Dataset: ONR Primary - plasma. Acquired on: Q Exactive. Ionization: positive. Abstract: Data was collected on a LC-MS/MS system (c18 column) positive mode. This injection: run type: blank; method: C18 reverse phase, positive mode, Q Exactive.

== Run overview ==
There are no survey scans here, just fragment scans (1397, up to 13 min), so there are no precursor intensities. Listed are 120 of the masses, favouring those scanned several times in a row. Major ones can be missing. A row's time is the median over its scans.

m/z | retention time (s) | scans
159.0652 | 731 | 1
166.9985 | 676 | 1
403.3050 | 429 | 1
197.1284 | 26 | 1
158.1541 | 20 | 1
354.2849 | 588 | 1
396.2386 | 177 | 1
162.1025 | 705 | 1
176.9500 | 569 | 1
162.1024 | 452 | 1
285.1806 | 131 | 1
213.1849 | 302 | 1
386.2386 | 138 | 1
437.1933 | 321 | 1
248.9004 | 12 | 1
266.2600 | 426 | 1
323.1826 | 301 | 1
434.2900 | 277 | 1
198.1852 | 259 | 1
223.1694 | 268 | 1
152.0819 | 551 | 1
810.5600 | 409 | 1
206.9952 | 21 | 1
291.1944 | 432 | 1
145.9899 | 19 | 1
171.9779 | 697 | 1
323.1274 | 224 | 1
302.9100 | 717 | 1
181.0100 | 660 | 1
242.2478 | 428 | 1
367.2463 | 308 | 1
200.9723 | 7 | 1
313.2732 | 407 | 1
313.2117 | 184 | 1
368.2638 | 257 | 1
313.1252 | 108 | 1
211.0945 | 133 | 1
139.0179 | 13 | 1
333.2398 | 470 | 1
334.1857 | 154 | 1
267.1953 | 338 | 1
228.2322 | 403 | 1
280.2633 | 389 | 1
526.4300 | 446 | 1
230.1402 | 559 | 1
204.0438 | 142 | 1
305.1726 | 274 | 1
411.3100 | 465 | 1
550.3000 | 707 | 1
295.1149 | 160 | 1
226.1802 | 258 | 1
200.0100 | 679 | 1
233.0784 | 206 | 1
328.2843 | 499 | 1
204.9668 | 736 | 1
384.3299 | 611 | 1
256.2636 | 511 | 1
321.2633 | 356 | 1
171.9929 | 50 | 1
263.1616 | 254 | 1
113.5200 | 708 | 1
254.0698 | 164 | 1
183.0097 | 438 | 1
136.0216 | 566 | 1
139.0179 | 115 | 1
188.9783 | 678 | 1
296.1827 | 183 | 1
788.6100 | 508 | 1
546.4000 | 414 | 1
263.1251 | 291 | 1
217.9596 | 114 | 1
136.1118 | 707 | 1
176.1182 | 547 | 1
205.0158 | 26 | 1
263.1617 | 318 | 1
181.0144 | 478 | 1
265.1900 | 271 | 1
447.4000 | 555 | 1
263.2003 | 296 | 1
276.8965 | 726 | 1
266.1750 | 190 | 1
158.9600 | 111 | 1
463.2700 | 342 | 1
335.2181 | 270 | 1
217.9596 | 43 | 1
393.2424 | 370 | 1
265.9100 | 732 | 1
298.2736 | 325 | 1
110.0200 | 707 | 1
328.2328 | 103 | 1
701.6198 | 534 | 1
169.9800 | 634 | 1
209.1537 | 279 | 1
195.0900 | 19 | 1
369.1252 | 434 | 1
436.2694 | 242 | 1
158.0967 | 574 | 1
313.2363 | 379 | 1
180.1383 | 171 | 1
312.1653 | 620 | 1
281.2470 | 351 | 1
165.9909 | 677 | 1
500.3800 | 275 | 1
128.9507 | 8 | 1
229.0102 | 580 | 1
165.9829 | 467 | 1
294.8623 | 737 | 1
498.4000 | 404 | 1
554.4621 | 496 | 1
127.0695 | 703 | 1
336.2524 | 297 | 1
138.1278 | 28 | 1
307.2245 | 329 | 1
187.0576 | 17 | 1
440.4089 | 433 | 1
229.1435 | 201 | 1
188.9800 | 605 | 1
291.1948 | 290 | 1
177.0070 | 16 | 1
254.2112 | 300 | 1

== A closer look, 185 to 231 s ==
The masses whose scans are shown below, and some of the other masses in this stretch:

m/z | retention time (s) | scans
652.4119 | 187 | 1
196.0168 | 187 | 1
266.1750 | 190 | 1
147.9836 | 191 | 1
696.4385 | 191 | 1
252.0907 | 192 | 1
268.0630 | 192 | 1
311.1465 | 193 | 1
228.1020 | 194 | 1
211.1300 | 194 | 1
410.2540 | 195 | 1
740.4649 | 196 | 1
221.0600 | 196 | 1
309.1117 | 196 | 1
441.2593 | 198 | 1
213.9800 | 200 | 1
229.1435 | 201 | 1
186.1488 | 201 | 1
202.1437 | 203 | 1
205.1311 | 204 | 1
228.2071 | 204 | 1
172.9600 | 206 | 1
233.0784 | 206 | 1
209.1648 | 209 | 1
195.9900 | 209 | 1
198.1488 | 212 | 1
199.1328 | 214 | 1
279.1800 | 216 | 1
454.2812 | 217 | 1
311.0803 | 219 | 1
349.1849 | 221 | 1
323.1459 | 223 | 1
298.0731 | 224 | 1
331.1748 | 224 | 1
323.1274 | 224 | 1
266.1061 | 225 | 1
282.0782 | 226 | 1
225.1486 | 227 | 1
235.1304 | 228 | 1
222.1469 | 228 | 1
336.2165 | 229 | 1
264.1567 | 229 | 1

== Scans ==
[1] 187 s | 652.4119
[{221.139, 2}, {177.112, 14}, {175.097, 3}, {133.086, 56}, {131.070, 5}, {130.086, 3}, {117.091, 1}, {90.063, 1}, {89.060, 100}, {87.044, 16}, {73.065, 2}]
[M+NH4]+ of C28H58O15. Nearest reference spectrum HO-PEG14-OH, OCCOCCOCCOCCOCCOCCOCCOCCOCCOCCOCCOCCOCCOCCO; the fit is partial, so an isomer is as likely.
Assigned peaks:
- 73.065 C4H9O+
- 87.044 C4H7O2+
- 89.060 C4H9O2+
- 117.091 C6H13O2+
- 131.070 C6H11O3+
- 133.086 C6H13O3+
- 175.097 C8H15O4+
- 177.112 C8H17O4+
- 221.139 C10H21O5+

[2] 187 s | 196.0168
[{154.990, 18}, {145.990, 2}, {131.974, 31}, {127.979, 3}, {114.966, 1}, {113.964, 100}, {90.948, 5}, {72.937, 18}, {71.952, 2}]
Likely inorganic or metal-containing ion. (p = 0.80)

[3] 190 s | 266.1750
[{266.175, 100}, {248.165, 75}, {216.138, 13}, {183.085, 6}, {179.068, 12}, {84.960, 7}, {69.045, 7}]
Composition C15H24NO3+; not identified further. (p = 0.97).
Assigned peaks:
- 216.138 C14H18NO+
- 248.165 C15H22NO2+ (H2O lost)
- 266.175 precursor

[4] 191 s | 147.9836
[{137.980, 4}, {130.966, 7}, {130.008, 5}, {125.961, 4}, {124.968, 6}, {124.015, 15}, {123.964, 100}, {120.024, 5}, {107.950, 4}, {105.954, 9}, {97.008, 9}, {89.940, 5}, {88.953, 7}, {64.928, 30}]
Likely inorganic or metal-containing ion. (p = 0.80)

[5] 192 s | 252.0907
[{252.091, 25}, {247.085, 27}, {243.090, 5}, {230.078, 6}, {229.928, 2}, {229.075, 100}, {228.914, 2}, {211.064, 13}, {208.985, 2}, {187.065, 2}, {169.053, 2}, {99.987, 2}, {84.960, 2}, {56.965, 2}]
Likely metal adduct ion. (p = 0.65)

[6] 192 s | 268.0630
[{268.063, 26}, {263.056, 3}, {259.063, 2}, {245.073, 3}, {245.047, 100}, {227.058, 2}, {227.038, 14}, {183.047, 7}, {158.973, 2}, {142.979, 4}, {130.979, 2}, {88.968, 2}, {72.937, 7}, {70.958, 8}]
Likely iron adduct ion: FeC11H18NO3+. (p = 0.57)

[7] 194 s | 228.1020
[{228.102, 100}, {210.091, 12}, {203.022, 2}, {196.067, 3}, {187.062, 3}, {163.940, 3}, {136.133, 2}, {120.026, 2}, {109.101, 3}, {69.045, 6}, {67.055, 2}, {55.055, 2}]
Likely formula C14H13NO2 ([M+H]+, ion C14H14NO2+).

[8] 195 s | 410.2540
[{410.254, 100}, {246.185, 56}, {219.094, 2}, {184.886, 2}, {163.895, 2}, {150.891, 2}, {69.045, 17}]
Ion formula probably C22H36NO6+. This scan alone may not settle the call. (p = 0.74).
Assigned peaks:
- 246.185 C16H24NO+
- 410.254 precursor

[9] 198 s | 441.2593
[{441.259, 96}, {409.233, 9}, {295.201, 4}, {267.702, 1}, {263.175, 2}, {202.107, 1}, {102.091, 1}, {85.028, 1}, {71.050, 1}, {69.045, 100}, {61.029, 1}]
Candidate ion formulas, none certain: C22H37N2O7+, score 0.61. Under C22H37N2O7+: assigned product ions: 409.233 C21H33N2O6+, 295.201 C16H27N2O3+, 69.045 C3H5N2+. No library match.

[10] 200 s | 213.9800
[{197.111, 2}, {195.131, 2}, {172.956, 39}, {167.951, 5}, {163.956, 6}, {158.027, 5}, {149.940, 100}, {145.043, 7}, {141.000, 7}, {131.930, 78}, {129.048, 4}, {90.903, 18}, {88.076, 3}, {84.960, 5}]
Likely inorganic or metal-containing ion. (p = 0.80)

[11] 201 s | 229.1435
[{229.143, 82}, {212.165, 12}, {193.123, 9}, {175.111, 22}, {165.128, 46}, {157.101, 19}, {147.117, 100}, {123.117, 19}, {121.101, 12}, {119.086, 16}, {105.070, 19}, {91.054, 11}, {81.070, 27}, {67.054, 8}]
[M+H]+ of C12H20O4. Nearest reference: FA 12:2;O2; the fit is partial. Compound class: fatty acid.
Assigned peaks:
- 67.054 C5H7+
- 81.070 C6H9+
- 91.054 C7H7+
- 105.070 C8H9+
- 119.086 C9H11+
- 121.101 C9H13+
- 123.117 C9H15+
- 147.117 C11H15+
- 157.101 C12H13+
- 165.128 C11H17O+ (CH2O2 + H2O lost)
- 175.111 C12H15O+ (3 H2O lost)
- 193.123 C12H17O2+ (2 H2O lost)
- 229.143 precursor

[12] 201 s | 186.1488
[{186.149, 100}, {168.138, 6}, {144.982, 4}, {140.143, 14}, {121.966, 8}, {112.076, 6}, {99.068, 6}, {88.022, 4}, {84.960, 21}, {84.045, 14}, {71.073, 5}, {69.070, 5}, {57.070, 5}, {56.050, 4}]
Likely formula C10H19NO2 ([M+H]+, ion C10H20NO2+). (p = 0.91).
Assigned peaks:
- 56.050 C3H6N+
- 57.070 C4H9+
- 69.070 C5H9+
- 84.045 C4H6NO+
- 112.076 C6H10NO+ (C4H10O lost)
- 140.143 C9H18N+ (CH2O2 lost)
- 168.138 C10H18NO+ (H2O lost)
- 186.149 precursor

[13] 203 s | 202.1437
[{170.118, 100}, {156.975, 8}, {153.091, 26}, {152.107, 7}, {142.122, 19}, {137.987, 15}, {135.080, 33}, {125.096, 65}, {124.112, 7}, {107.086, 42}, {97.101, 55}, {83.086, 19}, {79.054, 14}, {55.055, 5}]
Likely formula C10H19NO3 ([M+H]+, ion C10H20NO3+). (p = 0.98). Likely class: Fatty Acyls.
Candidates for C10H19NO3 [M+H]+, with the chance of each:
- methyl 9-amino-9-oxononanoate, COC(=O)CCCCCCCC(N)=O (0.42)
- 10-amino-10-oxodecanoic acid, NC(=O)CCCCCCCCC(=O)O (0.03)
- 8-amino-3,6-dimethyl-8-oxooctanoic acid, CC(CCC(C)CC(=O)O)CC(N)=O (0.03)
- other (0.52)
Assigned peaks:
- 55.055 C4H7+
- 79.054 C6H7+
- 83.086 C6H11+
- 97.101 C7H13+
- 107.086 C8H11+
- 124.112 C8H14N+ (C2H6O3 lost)
- 125.096 C8H13O+ (C2H7NO2 lost)
- 135.080 C9H11O+
- 142.122 C8H16NO+ (C2H4O2 lost)
- 152.107 C9H14NO+
- 153.091 C9H13O2+
- 170.118 C9H16NO2+ (CH4O lost)

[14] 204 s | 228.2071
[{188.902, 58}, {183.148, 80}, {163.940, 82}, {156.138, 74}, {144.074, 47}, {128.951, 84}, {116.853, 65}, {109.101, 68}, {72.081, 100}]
Composition C12H26N3O+; not identified further. This scan alone may not settle the call.

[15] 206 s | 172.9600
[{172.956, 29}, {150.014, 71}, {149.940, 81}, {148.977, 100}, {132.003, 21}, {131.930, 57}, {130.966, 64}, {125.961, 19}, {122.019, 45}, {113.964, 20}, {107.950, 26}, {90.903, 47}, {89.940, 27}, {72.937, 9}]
Likely inorganic or metal-containing ion. (p = 0.80)

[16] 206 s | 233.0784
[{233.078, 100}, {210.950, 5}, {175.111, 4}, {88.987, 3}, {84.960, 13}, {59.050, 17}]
Ion formula probably C11H14NaO4+.

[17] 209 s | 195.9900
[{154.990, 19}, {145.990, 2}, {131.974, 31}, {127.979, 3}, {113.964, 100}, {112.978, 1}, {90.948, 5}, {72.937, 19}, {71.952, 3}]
Likely inorganic or metal-containing ion. (p = 0.80)

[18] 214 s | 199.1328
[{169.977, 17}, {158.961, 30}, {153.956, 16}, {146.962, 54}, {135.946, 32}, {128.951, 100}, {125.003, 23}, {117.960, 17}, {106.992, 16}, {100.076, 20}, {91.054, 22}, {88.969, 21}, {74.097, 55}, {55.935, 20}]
Ion formula probably C11H19O3+. The call may need more than this one scan. Much of the strong signal is not assigned to this ion.

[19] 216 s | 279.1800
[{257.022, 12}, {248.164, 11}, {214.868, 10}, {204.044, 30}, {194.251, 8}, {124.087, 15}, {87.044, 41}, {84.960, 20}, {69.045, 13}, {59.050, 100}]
By mass alone: 124.087 C6H10N3+, 87.044 C4H7O2+, 69.045 C3H5N2+, 59.050 C3H7O+. Candidate ion formulas, none certain: C13H27O6+, score 0.26. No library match.

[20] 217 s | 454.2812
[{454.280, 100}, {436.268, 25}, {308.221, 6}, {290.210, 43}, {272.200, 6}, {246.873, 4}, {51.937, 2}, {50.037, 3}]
Composition C24H40NO7+; not identified further. (p = 0.95).
Assigned peaks:
- 272.200 C18H26NO+
- 290.210 C18H28NO2+
- 308.221 C18H30NO3+
- 436.268 C24H38NO6+ (H2O lost)
- 454.280 precursor

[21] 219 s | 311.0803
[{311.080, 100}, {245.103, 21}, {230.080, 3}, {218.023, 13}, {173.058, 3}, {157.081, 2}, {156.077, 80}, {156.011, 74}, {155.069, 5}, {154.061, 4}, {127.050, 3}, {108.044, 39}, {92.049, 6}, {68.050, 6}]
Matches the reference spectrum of Sulfadimethoxine. Formula C12H14N4O4S, ion [M+H]+, structure COc1cc(NS(=O)(=O)c2ccc(N)cc2)nc(OC)n1. The isomer Sulfadoxine (COc1ncnc(NS(=O)(=O)c2ccc(N)cc2)c1OC) fits about as well. Class: Benzenoids > Benzene and substituted derivatives.
Assigned peaks:
- 92.049 C6H6N+
- 108.044 C6H6NO+
- 127.050 C5H7N2O2+
- 154.061 C6H8N3O2+
- 156.011 C6H6NO2S+
- 156.077 C6H10N3O2+
- 218.023 C6H8N3O4S+ (C6H7N lost)
- 245.103 C12H13N4O2+ (H2O2S lost)
- 311.080 precursor

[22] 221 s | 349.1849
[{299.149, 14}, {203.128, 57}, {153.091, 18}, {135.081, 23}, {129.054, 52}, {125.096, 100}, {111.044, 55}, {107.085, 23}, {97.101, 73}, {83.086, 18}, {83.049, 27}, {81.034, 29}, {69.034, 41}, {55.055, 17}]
Ion formula probably C16H29O8+. (p = 0.51).
Assigned peaks:
- 55.055 C4H7+
- 69.034 C4H5O+
- 81.034 C5H5O+
- 83.049 C5H7O+
- 83.086 C6H11+
- 97.101 C7H13+
- 107.085 C8H11+
- 111.044 C6H7O2+
- 125.096 C8H13O+
- 129.054 C6H9O3+
- 135.081 C9H11O+
- 153.091 C9H13O2+
- 203.128 C10H19O4+
- 299.149 C15H23O6+

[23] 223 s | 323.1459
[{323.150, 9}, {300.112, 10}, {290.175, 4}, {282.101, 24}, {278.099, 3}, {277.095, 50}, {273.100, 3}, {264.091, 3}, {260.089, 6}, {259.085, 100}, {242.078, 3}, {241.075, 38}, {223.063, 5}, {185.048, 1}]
Ion formula probably C15H24NaO6+. Another ion of the same compound would help confirm this. Much of the strong signal is not assigned to this ion.

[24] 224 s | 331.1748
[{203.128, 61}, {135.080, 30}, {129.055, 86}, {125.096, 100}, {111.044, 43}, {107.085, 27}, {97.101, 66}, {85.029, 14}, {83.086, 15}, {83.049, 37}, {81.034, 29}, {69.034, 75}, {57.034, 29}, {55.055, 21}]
Likely formula C16H26O7 ([M+H]+, ion C16H27O7+). (p = 0.88).
Candidates for C16H26O7 [M+H]+, with the chance of each:
- COC(=O)CCCCCCCC(=O)OC1COC2C(O)COC12 (in silico) (0.19)
- other (0.81)
Assigned peaks:
- 55.055 C4H7+
- 57.034 C3H5O+
- 69.034 C4H5O+
- 81.034 C5H5O+
- 83.049 C5H7O+
- 83.086 C6H11+
- 85.029 C4H5O2+
- 97.101 C7H13+
- 107.085 C8H11+
- 111.044 C6H7O2+
- 125.096 C8H13O+
- 129.055 C6H9O3+
- 135.080 C9H11O+
- 203.128 C10H19O4+

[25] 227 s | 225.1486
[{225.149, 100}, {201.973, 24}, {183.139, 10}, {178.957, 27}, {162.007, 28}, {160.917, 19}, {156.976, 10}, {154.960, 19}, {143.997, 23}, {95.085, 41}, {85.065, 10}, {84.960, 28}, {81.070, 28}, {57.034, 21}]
Composition C13H21O3+; not identified further.

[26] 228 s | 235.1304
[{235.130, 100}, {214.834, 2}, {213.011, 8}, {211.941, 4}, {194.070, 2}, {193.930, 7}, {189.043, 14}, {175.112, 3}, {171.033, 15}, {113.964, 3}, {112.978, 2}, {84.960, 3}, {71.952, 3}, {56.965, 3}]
Ion formula probably C12H20NaO3+. Another ion of the same compound would help confirm this.

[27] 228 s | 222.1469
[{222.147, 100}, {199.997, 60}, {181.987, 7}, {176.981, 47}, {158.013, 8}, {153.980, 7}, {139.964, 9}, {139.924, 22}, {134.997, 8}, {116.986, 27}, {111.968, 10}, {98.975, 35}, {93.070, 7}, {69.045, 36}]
By mass alone: 93.070 C7H9+. Formula: undetermined. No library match.

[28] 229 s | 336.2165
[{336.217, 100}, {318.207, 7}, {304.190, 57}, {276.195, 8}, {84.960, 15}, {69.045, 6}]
Likely formula C19H29NO4 ([M+H]+, ion C19H30NO4+). (p = 0.73).
Assigned peaks:
- 276.195 C17H26NO2+ (C2H4O2 lost)
- 304.190 C18H26NO3+ (CH4O lost)
- 318.207 C19H28NO3+ (H2O lost)
- 336.217 precursor

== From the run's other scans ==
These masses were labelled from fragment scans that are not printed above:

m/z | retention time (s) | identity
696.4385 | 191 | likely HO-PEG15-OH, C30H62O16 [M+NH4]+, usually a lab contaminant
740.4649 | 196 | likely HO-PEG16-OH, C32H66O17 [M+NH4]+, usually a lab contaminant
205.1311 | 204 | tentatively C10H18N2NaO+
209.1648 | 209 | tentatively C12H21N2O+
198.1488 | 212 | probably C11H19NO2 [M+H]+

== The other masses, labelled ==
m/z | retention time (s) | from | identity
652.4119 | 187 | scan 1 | tentatively HO-PEG14-OH or an isomer, C28H58O15 [M+NH4]+, usually a lab contaminant
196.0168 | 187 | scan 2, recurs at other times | probably an inorganic or metal-containing ion (perhaps background, or a peak's tail)
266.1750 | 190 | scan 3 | C15H24NO3+
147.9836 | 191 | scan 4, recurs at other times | probably an inorganic or metal-containing ion (perhaps background, or a peak's tail)
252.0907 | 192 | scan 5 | probably a metal adduct ion
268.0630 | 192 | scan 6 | probably an iron adduct ion
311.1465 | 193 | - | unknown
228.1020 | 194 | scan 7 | probably C14H13NO2 [M+H]+
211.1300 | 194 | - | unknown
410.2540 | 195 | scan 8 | tentatively C22H36NO6+
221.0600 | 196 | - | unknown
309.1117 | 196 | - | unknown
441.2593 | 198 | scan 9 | unknown
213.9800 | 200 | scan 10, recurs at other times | probably an inorganic or metal-containing ion (perhaps background, or a peak's tail)
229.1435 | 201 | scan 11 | tentatively FA 12:2;O2 or an isomer, C12H20O4 [M+H]+
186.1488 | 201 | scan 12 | probably C10H19NO2 [M+H]+
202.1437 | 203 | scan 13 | probably C10H19NO3 [M+H]+
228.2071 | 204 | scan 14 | probably C12H26N3O+
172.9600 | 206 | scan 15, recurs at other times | probably an inorganic or metal-containing ion (perhaps background, or a peak's tail)
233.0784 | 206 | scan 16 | tentatively C11H14NaO4+
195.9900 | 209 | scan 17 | probably an inorganic or metal-containing ion
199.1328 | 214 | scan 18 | tentatively C11H19O3+ (the spectrum may be mixed)
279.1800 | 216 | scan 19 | unknown
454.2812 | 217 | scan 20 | C24H40NO7+
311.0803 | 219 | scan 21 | putatively Sulfadimethoxine or an isomer, C12H14N4O4S [M+H]+, often an added standard
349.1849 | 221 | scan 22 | tentatively C16H29O8+
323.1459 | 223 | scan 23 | tentatively C15H24NaO6+ (the spectrum may be mixed)
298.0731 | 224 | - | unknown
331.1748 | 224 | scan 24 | probably C16H26O7 [M+H]+
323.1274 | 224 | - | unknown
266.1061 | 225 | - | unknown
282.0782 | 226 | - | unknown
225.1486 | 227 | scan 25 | probably C13H21O3+
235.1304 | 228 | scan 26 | tentatively C12H20NaO3+
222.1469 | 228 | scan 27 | unknown
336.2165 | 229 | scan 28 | probably C19H29NO4 [M+H]+
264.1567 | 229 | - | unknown